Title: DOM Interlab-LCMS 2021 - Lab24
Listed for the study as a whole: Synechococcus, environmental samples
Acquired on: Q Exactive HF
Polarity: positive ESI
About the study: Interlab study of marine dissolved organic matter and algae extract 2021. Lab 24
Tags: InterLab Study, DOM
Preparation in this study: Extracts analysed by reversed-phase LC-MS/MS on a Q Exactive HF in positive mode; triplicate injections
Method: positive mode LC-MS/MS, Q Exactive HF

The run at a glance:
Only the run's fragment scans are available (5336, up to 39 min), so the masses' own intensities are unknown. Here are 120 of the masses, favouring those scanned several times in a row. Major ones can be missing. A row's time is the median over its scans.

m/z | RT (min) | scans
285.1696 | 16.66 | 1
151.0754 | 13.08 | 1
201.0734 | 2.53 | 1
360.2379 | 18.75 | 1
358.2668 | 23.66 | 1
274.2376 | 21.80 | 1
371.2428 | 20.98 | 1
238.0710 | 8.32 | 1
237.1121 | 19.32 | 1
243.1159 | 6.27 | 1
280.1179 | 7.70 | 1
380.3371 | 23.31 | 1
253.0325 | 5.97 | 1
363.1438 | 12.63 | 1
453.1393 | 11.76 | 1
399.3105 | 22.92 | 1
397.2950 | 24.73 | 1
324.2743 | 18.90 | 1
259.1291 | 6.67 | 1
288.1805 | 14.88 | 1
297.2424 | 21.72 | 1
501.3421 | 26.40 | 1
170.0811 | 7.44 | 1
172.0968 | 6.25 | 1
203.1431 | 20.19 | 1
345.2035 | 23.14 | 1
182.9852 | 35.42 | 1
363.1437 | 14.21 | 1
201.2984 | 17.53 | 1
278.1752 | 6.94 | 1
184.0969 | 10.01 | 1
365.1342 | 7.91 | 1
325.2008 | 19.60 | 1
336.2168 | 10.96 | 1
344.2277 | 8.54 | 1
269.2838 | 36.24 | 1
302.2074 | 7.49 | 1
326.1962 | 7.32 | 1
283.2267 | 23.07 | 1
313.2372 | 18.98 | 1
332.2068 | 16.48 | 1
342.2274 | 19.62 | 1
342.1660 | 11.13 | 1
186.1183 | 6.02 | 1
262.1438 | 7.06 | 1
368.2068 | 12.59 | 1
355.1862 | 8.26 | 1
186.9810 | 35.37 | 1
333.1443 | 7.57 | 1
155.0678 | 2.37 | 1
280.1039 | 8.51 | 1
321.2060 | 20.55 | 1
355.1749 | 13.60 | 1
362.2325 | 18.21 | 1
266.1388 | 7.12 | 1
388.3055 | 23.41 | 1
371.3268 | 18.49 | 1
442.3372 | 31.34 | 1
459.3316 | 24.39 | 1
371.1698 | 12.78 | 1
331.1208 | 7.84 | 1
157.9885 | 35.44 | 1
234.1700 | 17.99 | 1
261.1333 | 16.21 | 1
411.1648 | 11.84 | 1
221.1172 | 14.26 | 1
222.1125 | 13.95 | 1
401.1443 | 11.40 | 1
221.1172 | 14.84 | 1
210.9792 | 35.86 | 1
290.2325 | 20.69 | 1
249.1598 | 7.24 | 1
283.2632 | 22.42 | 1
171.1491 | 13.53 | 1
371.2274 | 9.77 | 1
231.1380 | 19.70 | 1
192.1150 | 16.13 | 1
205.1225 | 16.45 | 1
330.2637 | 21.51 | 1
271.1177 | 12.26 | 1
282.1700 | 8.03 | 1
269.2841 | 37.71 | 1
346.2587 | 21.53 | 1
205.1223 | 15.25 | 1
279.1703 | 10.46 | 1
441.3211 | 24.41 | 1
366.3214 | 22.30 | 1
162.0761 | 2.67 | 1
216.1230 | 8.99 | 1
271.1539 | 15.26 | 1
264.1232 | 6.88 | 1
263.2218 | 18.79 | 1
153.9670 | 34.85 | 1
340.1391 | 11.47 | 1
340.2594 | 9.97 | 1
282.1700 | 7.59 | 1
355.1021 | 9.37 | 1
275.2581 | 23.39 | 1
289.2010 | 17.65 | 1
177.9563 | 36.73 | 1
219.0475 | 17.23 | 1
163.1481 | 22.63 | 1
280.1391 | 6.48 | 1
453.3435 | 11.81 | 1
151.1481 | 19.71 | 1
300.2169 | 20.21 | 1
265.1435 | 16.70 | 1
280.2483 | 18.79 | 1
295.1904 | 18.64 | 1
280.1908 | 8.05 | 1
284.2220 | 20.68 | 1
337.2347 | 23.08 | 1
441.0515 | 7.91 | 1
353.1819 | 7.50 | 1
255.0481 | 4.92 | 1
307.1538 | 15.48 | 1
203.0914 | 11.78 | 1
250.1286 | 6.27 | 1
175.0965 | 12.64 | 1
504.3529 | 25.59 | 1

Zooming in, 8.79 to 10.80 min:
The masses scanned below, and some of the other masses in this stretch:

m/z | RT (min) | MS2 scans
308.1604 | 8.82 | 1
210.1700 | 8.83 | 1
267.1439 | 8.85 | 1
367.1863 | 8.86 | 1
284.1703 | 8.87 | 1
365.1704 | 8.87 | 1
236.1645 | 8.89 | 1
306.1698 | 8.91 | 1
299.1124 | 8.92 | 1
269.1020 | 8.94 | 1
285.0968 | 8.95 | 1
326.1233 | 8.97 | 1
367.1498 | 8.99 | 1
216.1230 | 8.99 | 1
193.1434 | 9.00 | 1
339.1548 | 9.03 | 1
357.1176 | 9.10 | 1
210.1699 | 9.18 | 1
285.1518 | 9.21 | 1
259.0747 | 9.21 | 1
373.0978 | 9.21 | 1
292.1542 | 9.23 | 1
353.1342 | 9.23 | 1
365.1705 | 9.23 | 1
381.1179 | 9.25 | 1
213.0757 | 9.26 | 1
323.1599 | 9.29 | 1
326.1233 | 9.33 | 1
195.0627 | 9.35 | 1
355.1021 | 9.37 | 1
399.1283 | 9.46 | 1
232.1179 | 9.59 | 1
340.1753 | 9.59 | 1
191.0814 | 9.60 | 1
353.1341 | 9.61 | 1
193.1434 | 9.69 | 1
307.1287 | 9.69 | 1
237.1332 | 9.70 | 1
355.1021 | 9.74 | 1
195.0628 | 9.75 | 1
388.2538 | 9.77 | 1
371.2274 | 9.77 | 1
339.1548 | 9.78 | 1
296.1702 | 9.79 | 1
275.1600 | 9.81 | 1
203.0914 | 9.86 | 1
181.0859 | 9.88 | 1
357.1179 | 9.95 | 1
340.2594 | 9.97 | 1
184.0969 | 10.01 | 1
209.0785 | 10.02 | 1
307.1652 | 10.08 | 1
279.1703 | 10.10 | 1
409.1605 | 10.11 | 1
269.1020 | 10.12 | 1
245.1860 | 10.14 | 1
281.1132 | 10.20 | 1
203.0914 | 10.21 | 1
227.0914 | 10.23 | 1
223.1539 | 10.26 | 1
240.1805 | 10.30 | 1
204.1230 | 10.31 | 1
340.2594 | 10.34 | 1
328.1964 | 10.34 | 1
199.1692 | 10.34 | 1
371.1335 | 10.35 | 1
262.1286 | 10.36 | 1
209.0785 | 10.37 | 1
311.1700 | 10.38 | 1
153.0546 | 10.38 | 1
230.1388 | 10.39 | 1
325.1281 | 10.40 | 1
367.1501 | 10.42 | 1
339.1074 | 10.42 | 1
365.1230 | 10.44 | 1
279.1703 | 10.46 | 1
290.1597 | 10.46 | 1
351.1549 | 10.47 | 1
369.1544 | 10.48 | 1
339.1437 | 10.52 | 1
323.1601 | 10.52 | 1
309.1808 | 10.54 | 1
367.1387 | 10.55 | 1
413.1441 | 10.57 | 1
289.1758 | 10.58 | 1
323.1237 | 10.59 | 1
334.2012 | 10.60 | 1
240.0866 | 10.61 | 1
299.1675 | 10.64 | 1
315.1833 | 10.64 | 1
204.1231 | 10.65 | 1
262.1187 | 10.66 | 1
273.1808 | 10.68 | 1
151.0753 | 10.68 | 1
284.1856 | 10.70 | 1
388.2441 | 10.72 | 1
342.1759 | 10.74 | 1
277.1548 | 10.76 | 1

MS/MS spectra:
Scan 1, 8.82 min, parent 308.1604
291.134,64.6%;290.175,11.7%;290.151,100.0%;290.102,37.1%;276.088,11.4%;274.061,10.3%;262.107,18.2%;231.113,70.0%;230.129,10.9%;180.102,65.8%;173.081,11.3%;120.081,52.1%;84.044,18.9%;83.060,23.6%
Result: Fragment formulas: 291.134 C15H19N2O4+, 290.151 C15H20N3O3+, 231.113 C13H15N2O2+, 180.102 C10H14NO2+, 120.081 C8H10N+, 83.060 C4H7N2+. Likely formula C15H21N3O4 ([M+H]+, ion C15H22N3O4+). Class: Carboxylic acids and derivatives.
Structure candidates for C15H21N3O4 [M+H]+, most likely first:
  COC(=O)C(Cc1ccccc1)NC(=O)C(N)CCC(N)=O (in silico) 16%
  not listed 84%

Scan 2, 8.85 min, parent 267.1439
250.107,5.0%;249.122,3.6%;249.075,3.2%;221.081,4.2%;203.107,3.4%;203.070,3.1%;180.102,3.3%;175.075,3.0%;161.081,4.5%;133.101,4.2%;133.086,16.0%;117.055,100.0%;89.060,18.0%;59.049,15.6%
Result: Fragments: 133.086 C6H13O3+, 117.055 C5H9O3+, 89.060 C4H9O2+, 59.049 C3H7O+. Likely formula C11H22O7 ([M+H]+, ion C11H23O7+). Class: Carboxylic acids and derivatives.
Structure candidates for C11H22O7 [M+H]+, most likely first:
  COC(=O)COCCOCCOCCOCCO 22%
  not listed 78%

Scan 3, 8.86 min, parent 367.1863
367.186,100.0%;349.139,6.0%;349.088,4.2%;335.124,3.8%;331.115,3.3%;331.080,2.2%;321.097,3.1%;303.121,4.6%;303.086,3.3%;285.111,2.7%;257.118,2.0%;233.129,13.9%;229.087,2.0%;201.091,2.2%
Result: Composition C18H27N2O6+; not identified further. Another ion of the same compound would help confirm this.

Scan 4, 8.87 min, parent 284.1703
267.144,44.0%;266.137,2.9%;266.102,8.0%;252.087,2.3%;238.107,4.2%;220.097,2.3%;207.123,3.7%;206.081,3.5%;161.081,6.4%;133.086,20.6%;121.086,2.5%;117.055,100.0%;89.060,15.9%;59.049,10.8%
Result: Appears at about the same time as scan 2, and the two masses fit one molecule, C11H22O7, as [M+H]+ there and [M+NH4]+ here. Neutral losses: NH3 to 267.144. Assigned product ions: 267.144 C11H23O7+, 133.086 C6H13O3+, 117.055 C5H9O3+, 89.060 C4H9O2+, 59.049 C3H7O+. [M+NH4]+ of C11H22O7; best candidate, uncertain: COC(=O)COCCOCCOCCOCCO. Class: Carboxylic acids and derivatives.
Structure candidates for C11H22O7 [M+NH4]+, most likely first:
  COC(=O)COCCOCCOCCOCCO 68%
  not listed 32%

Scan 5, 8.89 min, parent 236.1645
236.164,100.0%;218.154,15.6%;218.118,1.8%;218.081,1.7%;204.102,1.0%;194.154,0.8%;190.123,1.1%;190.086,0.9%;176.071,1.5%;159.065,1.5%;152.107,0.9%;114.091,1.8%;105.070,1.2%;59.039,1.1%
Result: Peaks explained: 218.154 C14H20NO+, 194.154 C12H20NO+, 190.123 C12H16NO+, 152.107 C9H14NO+, 114.091 C6H12NO+, 105.070 C8H9+. Composition C14H22NO2+; not identified further.

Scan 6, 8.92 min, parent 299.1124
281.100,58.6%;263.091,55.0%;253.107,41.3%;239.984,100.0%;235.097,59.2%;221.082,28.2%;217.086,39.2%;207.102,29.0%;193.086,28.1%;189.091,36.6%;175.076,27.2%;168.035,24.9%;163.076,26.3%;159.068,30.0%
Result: Neutral losses: 2 H2O to 263.091, CH2O2 to 253.107, CH2O2 + H2O to 235.097. Peaks explained: 263.091 C14H15O5+, 253.107 C13H17O5+, 235.097 C13H15O4+, 217.086 C13H13O3+. Likely formula C14H18O7 ([M+H]+, ion C14H19O7+).

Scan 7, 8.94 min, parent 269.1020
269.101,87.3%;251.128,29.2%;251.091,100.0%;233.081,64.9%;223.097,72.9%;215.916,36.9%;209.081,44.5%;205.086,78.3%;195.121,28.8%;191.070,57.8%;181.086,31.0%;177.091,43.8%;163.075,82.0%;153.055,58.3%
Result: Fragment formulas: 251.091 C13H15O5+, 223.097 C12H15O4+, 205.086 C12H13O3+, 163.075 C10H11O2+. Likely formula C13H16O6 ([M+H]+, ion C13H17O6+).

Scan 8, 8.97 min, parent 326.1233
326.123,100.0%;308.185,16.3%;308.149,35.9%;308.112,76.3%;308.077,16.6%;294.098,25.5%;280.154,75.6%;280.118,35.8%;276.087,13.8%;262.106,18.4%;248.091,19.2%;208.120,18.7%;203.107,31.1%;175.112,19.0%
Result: Assigned ions: 308.112 C15H18NO6+, 294.098 C14H16NO6+, 280.118 C14H18NO5+, 203.107 C13H15O2+. Composition C15H20NO7+; not identified further.

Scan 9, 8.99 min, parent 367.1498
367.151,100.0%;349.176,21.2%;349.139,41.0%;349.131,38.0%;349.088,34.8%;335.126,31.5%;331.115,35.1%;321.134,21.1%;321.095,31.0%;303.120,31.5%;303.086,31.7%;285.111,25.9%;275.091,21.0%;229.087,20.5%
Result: Composition C17H23N2O7+; not identified further. Another ion of the same compound would help confirm this.

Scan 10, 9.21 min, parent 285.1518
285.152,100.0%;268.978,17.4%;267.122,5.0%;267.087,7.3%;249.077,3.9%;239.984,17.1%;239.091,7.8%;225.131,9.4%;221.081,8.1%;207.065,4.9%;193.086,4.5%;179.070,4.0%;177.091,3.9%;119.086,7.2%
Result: Neutral losses: C2H4O2 to 225.131. Low-mass fragments fit 119.086 C9H11+.

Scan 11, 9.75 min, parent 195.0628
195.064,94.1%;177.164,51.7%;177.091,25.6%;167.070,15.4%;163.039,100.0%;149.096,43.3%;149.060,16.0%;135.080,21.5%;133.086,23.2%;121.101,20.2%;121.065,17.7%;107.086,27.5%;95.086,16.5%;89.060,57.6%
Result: Composition C8H12NaO4+; not identified further. Another ion of the same compound would help confirm this.

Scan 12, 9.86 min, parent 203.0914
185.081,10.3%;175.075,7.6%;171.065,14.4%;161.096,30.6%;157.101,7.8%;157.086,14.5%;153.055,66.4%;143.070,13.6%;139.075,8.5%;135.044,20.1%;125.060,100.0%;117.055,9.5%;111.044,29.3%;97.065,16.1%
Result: Neutral losses: H2O to 185.081, CH4O to 171.065, CH2O2 to 157.086, C2H4O2 to 143.070. Likely formula C9H14O5 ([M+H]+, ion C9H15O5+).

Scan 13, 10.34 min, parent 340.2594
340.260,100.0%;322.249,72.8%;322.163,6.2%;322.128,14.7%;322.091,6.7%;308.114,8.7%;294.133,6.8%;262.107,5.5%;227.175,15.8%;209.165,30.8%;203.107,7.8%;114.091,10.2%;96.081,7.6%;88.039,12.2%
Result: Neutral losses: H2O to 322.249. Fragments: 322.249 C18H32N3O2+, 209.165 C12H21N2O+. Tentative composition C18H34N3O3+.
Structure candidates for C18H33N3O3 [M+H]+, most likely first:
  O=C1CCCCCNC(=O)CCCCCNC(=O)CCCCCN1 10%
  not listed 90%

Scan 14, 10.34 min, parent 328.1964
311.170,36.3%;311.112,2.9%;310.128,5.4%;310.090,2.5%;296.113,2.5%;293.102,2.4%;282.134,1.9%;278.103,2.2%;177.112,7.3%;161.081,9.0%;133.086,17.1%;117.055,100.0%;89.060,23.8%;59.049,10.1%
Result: Neutral losses: NH3 to 311.170. Assigned ions: 311.170 C13H27O8+, 161.081 C7H13O4+, 133.086 C6H13O3+, 117.055 C5H9O3+, 89.060 C4H9O2+, 59.049 C3H7O+. Likely COC(=O)COCCOCCOCCOCCOCCO (C13H26O8, [M+NH4]+). Class: Carboxylic acids and derivatives.
Structure candidates for C13H26O8 [M+NH4]+, most likely first:
  COC(=O)COCCOCCOCCOCCOCCO 72%
  not listed 28%

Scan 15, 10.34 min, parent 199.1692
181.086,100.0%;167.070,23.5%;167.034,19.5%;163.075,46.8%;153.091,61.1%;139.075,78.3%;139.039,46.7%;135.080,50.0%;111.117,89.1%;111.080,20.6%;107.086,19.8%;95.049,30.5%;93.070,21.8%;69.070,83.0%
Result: Composition C12H23O2+; not identified further. Much of the strong signal is not assigned to this ion.

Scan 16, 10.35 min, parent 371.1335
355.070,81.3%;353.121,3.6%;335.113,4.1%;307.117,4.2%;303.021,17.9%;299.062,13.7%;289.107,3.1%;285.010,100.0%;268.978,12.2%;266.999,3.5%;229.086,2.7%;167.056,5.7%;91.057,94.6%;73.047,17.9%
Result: Likely siloxane background ion.

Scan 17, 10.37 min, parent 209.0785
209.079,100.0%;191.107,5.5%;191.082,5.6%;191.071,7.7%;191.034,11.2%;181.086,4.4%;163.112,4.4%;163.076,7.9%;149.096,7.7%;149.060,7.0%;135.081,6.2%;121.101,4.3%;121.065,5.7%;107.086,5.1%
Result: Tentative composition C9H14NaO4+. A better scan would help confirm this.

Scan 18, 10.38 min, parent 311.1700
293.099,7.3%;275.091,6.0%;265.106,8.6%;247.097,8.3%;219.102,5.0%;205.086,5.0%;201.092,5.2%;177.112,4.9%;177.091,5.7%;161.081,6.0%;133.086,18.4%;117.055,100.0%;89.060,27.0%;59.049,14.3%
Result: Appears at about the same time as scan 14, and the two masses fit one molecule, C13H26O8, as [M+NH4]+ there and [M+H]+ here. Fragments: 117.055 C5H9O3+, 89.060 C4H9O2+. [M+H]+ of C13H26O8; a weak lead is COC(=O)COCCOCCOCCOCCOCCO or something close to it.
Structure candidates for C13H26O8 [M+H]+, most likely first:
  COC(=O)COCCOCCOCCOCCOCCO 21%
  not listed 79%

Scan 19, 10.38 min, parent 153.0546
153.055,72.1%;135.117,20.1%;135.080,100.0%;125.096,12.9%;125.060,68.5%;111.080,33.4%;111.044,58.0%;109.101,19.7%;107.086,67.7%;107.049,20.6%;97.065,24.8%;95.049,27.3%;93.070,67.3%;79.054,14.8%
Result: Neutral losses: CO to 125.060, C2H2O to 111.044, CH2O2 to 107.049, C2H2O3 to 79.054. Fragment formulas: 125.060 C7H9O2+, 111.044 C6H7O2+, 107.049 C7H7O+, 97.065 C6H9O+, 95.049 C6H7O+, 79.054 C6H7+. Composition C8H9O3+; not identified further.

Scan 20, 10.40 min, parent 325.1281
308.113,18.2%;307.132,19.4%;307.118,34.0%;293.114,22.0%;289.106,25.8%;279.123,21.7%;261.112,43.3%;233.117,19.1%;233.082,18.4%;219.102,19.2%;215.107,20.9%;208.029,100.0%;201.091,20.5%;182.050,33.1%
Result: Neutral losses: H2O to 307.118, 2 H2O to 289.106, CH2O2 to 279.123, CH2O2 + H2O to 261.112. Fragments: 307.118 C16H19O6+, 261.112 C15H17O4+. Likely formula C16H20O7 ([M+H]+, ion C16H21O7+).

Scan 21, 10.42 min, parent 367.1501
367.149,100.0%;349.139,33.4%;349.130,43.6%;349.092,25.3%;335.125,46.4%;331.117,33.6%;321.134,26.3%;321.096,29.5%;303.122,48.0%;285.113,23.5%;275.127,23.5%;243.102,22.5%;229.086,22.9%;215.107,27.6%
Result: Neutral losses: H2O to 349.139, CH4O to 335.125. Tentative composition C17H23N2O7+. The call may need more than this one scan.

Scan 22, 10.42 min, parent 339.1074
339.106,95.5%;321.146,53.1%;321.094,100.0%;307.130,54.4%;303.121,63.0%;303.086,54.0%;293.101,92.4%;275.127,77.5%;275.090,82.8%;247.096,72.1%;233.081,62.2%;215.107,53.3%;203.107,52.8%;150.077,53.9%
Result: Neutral losses: 2 H2O to 303.086, CH2O2 + H2O to 275.090. Peaks explained: 303.086 C16H15O6+, 247.096 C14H15O4+, 233.081 C13H13O4+, 215.107 C14H15O2+, 203.107 C13H15O2+. Tentative composition C16H19O8+.

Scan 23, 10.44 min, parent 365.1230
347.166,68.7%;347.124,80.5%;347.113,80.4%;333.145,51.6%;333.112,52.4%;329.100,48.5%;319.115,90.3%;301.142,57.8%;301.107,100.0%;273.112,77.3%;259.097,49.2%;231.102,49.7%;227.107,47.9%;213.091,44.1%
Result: Neutral losses: H2O to 347.113, CH2O2 + H2O to 301.107. Peaks explained: 347.113 C18H19O7+, 301.107 C17H17O5+, 273.112 C16H17O4+. Likely formula C18H20O8 ([M+H]+, ion C18H21O8+).

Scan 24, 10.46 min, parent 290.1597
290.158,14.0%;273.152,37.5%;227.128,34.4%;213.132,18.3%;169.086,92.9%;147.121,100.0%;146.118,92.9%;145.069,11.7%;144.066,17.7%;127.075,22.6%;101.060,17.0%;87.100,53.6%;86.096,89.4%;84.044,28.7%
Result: Fragments: 169.086 C9H13O3+, 146.118 C7H16NO2+, 86.096 C5H12N+. Tentative composition C13H24NO6+.

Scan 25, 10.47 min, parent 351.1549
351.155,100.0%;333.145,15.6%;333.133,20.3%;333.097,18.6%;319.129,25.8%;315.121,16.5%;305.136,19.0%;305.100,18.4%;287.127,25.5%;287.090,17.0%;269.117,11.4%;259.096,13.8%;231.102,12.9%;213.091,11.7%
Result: Neutral losses: H2O to 333.145, CH4O to 319.129. Tentative composition C17H23N2O6+. The call may need more than this one scan.

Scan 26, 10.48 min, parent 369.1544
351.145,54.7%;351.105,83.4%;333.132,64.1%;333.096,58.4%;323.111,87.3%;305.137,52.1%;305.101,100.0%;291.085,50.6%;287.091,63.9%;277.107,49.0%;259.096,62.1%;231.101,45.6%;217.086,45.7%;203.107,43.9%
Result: Neutral losses: 2 H2O to 333.132. Assigned product ions: 287.091 C16H15O5+, 277.107 C15H17O5+, 259.096 C15H15O4+. Likely formula C18H24O8 ([M+H]+, ion C18H25O8+).

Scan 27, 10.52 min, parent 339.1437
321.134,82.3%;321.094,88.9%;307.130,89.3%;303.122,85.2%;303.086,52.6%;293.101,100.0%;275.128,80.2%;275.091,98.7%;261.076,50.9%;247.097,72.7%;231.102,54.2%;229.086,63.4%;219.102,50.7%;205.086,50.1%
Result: Neutral losses: H2O to 321.134, 2 H2O to 303.122, C2H6O to 293.101, CH2O2 + H2O to 275.128. Assigned ions: 321.134 C17H21O6+, 303.122 C17H19O5+, 275.128 C16H19O4+, 275.091 C15H15O5+. Likely formula C17H22O7 ([M+H]+, ion C17H23O7+).

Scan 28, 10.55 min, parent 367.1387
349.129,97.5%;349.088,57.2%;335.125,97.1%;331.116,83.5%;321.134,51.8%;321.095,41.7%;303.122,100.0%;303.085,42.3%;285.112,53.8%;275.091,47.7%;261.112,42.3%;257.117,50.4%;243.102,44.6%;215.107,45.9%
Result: Fragments: 349.129 C18H21O7+, 321.134 C17H21O6+, 303.122 C17H19O5+, 285.112 C17H17O4+, 257.117 C16H17O3+, 215.107 C14H15O2+. Likely formula C18H22O8 ([M+H]+, ion C18H23O8+).

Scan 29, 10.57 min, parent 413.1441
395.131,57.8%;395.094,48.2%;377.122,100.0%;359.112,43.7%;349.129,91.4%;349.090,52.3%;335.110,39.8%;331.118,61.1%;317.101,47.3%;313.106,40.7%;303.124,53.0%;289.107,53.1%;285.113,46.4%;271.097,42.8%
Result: C19H25O10+ fits the precursor's mass; [M+H]+ of C19H24O10. Structure not assigned.

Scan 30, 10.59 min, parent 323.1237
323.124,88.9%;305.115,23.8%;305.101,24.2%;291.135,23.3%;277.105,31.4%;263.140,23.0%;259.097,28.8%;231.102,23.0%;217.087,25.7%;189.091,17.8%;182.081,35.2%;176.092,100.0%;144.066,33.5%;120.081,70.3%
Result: Tentative composition C15H19N2O6+. The call may need more than this one scan.

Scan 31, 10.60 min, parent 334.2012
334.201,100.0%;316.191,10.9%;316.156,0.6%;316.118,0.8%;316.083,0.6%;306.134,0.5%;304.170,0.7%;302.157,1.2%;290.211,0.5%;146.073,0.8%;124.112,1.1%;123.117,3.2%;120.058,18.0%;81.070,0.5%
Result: Fragment formulas: 316.191 C19H26NO3+, 123.117 C9H15+. Likely formula C19H27NO4 ([M+H]+, ion C19H28NO4+).
Structure candidates for C19H27NO4 [M+H]+, most likely first:
  Drotebanol, COc1ccc2c(c1OC)C13CCN(C)C(C2)C1(O)CCC(O)C3 38%
  not listed 62%

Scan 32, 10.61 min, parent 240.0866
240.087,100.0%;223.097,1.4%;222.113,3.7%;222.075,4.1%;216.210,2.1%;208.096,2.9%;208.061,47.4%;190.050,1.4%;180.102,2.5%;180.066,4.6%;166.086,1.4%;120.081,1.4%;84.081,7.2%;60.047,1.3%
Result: Fragments: 222.075 C11H12NO4+, 208.061 C10H10NO4+, 180.066 C9H10NO3+, 84.081 C5H10N+. Likely formula C11H13NO5 ([M+H]+, ion C11H14NO5+).

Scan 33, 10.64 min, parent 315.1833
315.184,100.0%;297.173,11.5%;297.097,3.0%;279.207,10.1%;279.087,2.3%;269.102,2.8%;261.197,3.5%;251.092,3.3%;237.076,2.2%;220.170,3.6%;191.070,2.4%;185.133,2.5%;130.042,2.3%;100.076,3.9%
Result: Neutral losses: H2O to 297.173, HCl to 279.207. Low-mass fragments fit 100.076 C5H10NO+. Formula candidates: C16H28ClN2O2+, score 0.09.

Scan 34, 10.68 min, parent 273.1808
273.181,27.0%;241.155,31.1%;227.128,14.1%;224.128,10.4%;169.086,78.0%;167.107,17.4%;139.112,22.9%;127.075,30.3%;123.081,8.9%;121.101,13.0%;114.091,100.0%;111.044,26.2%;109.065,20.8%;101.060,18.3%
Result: Peaks explained: 169.086 C9H13O3+, 114.091 C6H12NO+. Likely formula C13H24N2O4 ([M+H]+, ion C13H25N2O4+). Class: Fatty Acyls.

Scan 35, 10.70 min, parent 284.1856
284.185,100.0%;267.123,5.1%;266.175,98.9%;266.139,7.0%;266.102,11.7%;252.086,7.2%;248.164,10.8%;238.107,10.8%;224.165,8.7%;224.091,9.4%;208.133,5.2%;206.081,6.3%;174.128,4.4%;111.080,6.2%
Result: Composition C15H26NO4+; not identified further.

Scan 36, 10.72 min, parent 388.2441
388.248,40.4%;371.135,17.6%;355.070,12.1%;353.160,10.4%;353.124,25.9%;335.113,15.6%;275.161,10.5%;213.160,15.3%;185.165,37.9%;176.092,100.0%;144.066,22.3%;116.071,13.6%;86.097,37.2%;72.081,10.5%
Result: Peaks explained: 185.165 C10H21N2O+, 176.092 C7H14NO4+, 86.097 C5H12N+. Likely formula C18H33N3O6 ([M+H]+, ion C18H34N3O6+).

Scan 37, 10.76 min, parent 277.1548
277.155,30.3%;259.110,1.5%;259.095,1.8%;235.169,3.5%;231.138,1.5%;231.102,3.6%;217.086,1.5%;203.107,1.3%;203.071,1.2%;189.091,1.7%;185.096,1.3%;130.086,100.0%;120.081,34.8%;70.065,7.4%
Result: Assigned product ions: 130.086 C6H12NO2+, 120.081 C8H10N+. Likely formula C15H20N2O3 ([M+H]+, ion C15H21N2O3+). Class: Carboxylic acids and derivatives.
Structure candidates for C15H20N2O3 [M+H]+, most likely first:
  COC(=O)C1CCCN1C(=O)C(N)Cc1ccccc1 (in silico) 14%
  not listed 86%

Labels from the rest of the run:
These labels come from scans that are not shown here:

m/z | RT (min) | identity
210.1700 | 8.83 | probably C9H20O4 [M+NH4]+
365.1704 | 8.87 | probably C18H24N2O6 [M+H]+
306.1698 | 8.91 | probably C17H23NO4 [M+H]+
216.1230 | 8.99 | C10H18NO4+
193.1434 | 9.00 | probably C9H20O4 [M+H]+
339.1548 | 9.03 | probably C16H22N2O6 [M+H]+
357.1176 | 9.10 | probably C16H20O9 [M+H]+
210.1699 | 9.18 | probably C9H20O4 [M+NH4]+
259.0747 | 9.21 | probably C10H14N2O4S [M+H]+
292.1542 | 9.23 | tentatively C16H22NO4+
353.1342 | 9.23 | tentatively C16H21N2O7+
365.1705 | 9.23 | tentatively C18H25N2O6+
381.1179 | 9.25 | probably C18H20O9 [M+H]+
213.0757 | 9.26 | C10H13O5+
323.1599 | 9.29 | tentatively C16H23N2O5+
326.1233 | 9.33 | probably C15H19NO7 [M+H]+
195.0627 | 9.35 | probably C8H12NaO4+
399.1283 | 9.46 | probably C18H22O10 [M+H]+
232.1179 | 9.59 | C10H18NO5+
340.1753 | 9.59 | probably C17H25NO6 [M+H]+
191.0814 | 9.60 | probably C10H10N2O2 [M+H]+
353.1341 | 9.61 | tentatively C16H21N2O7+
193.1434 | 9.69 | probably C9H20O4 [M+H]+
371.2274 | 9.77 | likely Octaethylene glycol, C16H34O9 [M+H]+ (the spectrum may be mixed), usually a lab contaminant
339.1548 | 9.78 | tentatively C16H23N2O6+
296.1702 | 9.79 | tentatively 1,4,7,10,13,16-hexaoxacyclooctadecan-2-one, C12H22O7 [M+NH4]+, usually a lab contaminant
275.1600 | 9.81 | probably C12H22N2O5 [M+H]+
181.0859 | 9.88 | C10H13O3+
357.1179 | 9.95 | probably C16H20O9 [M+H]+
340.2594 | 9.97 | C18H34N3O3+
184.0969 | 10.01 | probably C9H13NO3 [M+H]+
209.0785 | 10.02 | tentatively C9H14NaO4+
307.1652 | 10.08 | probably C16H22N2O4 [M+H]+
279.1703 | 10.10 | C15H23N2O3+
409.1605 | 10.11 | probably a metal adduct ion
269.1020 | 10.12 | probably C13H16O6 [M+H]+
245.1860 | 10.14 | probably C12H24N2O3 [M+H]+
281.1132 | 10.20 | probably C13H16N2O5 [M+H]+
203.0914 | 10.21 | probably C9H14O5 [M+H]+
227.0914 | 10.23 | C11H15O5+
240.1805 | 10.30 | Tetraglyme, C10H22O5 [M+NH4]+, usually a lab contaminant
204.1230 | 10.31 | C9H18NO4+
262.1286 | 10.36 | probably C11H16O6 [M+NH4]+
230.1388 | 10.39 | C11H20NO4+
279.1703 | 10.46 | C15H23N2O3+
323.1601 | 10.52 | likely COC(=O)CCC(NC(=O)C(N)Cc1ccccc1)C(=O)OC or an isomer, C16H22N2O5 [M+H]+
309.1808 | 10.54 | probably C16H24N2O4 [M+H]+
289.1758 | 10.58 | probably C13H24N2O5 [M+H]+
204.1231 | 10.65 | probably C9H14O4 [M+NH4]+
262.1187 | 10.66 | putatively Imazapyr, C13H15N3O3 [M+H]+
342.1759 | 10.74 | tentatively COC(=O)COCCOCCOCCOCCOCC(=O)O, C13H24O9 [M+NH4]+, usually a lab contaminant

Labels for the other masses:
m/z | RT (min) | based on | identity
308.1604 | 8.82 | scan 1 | probably C15H21N3O4 [M+H]+
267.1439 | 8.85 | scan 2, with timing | probably [M+H]+ of the molecule that gives 284.1703 (tentatively COC(=O)COCCOCCOCCOCCO), usually a lab contaminant
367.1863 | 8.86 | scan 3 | probably C18H27N2O6+
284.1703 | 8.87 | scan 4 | tentatively COC(=O)COCCOCCOCCOCCO, C11H22O7 [M+NH4]+, usually a lab contaminant
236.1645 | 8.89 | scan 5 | C14H22NO2+
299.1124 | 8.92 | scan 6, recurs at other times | probably C14H18O7 [M+H]+ (perhaps background, or a peak's tail)
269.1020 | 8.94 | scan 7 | probably C13H16O6 [M+H]+
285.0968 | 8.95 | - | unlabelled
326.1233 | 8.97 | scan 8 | C15H20NO7+
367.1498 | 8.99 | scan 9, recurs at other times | probably C17H23N2O7+ (perhaps background, or a peak's tail)
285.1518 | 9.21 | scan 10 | unlabelled
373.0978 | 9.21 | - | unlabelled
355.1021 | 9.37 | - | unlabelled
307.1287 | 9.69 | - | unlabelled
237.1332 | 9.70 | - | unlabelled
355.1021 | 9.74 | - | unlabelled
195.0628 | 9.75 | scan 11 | probably C8H12NaO4+
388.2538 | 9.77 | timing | probably [M+NH4]+ of the molecule that gives 371.2274 (likely Octaethylene glycol), usually a lab contaminant
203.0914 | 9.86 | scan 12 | probably C9H14O5 [M+H]+
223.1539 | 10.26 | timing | probably [M+H]+ of the molecule that gives 240.1805 (Tetraglyme), usually a lab contaminant
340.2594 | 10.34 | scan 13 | tentatively C18H34N3O3+
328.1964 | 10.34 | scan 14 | likely COC(=O)COCCOCCOCCOCCOCCO, C13H26O8 [M+NH4]+, usually a lab contaminant
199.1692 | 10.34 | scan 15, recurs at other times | probably C12H23O2+ (the spectrum may be mixed) (perhaps background, or a peak's tail)
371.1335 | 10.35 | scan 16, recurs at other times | probably a siloxane background ion (perhaps background, or a peak's tail)
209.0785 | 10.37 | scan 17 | tentatively C9H14NaO4+
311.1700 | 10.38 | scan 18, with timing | probably [M+H]+ of the molecule that gives 328.1964 (likely COC(=O)COCCOCCOCCOCCOCCO), usually a lab contaminant
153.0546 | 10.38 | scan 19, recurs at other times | C8H9O3+ (perhaps background, or a peak's tail)
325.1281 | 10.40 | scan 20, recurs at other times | probably C16H20O7 [M+H]+ (perhaps background, or a peak's tail)
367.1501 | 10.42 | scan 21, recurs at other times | tentatively C17H23N2O7+ (perhaps background, or a peak's tail)
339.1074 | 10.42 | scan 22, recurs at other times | tentatively C16H19O8+ (perhaps background, or a peak's tail)
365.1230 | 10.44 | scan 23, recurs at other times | probably C18H20O8 [M+H]+ (perhaps background, or a peak's tail)
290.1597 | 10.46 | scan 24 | tentatively C13H24NO6+
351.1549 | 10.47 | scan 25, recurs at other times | tentatively C17H23N2O6+ (perhaps background, or a peak's tail)
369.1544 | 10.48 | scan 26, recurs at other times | probably C18H24O8 [M+H]+ (perhaps background, or a peak's tail)
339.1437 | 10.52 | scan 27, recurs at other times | probably C17H22O7 [M+H]+ (perhaps background, or a peak's tail)
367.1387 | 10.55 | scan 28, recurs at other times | probably C18H22O8 [M+H]+ (perhaps background, or a peak's tail)
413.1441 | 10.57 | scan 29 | probably C19H24O10 [M+H]+
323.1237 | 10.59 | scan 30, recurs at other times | tentatively C15H19N2O6+ (perhaps background, or a peak's tail)
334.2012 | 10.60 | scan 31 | probably C19H27NO4 [M+H]+
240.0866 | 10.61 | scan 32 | probably C11H13NO5 [M+H]+
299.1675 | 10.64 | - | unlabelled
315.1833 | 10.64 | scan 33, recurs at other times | unlabelled (perhaps background, or a peak's tail)
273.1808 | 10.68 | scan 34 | probably C13H24N2O4 [M+H]+
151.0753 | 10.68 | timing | probably [M+H-2H2O]+ of the molecule that gives 204.1231 (C9H14O4)
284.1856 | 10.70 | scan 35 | C15H26NO4+
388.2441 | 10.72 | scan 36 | probably C18H33N3O6 [M+H]+
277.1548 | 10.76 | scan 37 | probably C15H20N2O3 [M+H]+

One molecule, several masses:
- At 8.87 min, 2 masses probably come from one molecule, tentatively COC(=O)COCCOCCOCCOCCO (C11H22O7), usually a lab contaminant: 284.1703 [M+NH4]+ and 267.1439 [M+H]+.
- At 9.77 min, 2 masses probably come from one molecule, likely Octaethylene glycol (C16H34O9), usually a lab contaminant: 371.2274 [M+H]+ and 388.2538 [M+NH4]+.
- At 10.30 min, 2 masses probably come from one molecule, Tetraglyme (C10H22O5), usually a lab contaminant: 240.1805 [M+NH4]+ and 223.1539 [M+H]+.
- At 10.34 min, 2 masses probably come from one molecule, likely COC(=O)COCCOCCOCCOCCOCCO (C13H26O8), usually a lab contaminant: 328.1964 [M+NH4]+ and 311.1700 [M+H]+.
- At 10.65 min, 2 masses probably come from one molecule, C9H14O4: 204.1231 [M+NH4]+ and 151.0753 [M+H-2H2O]+.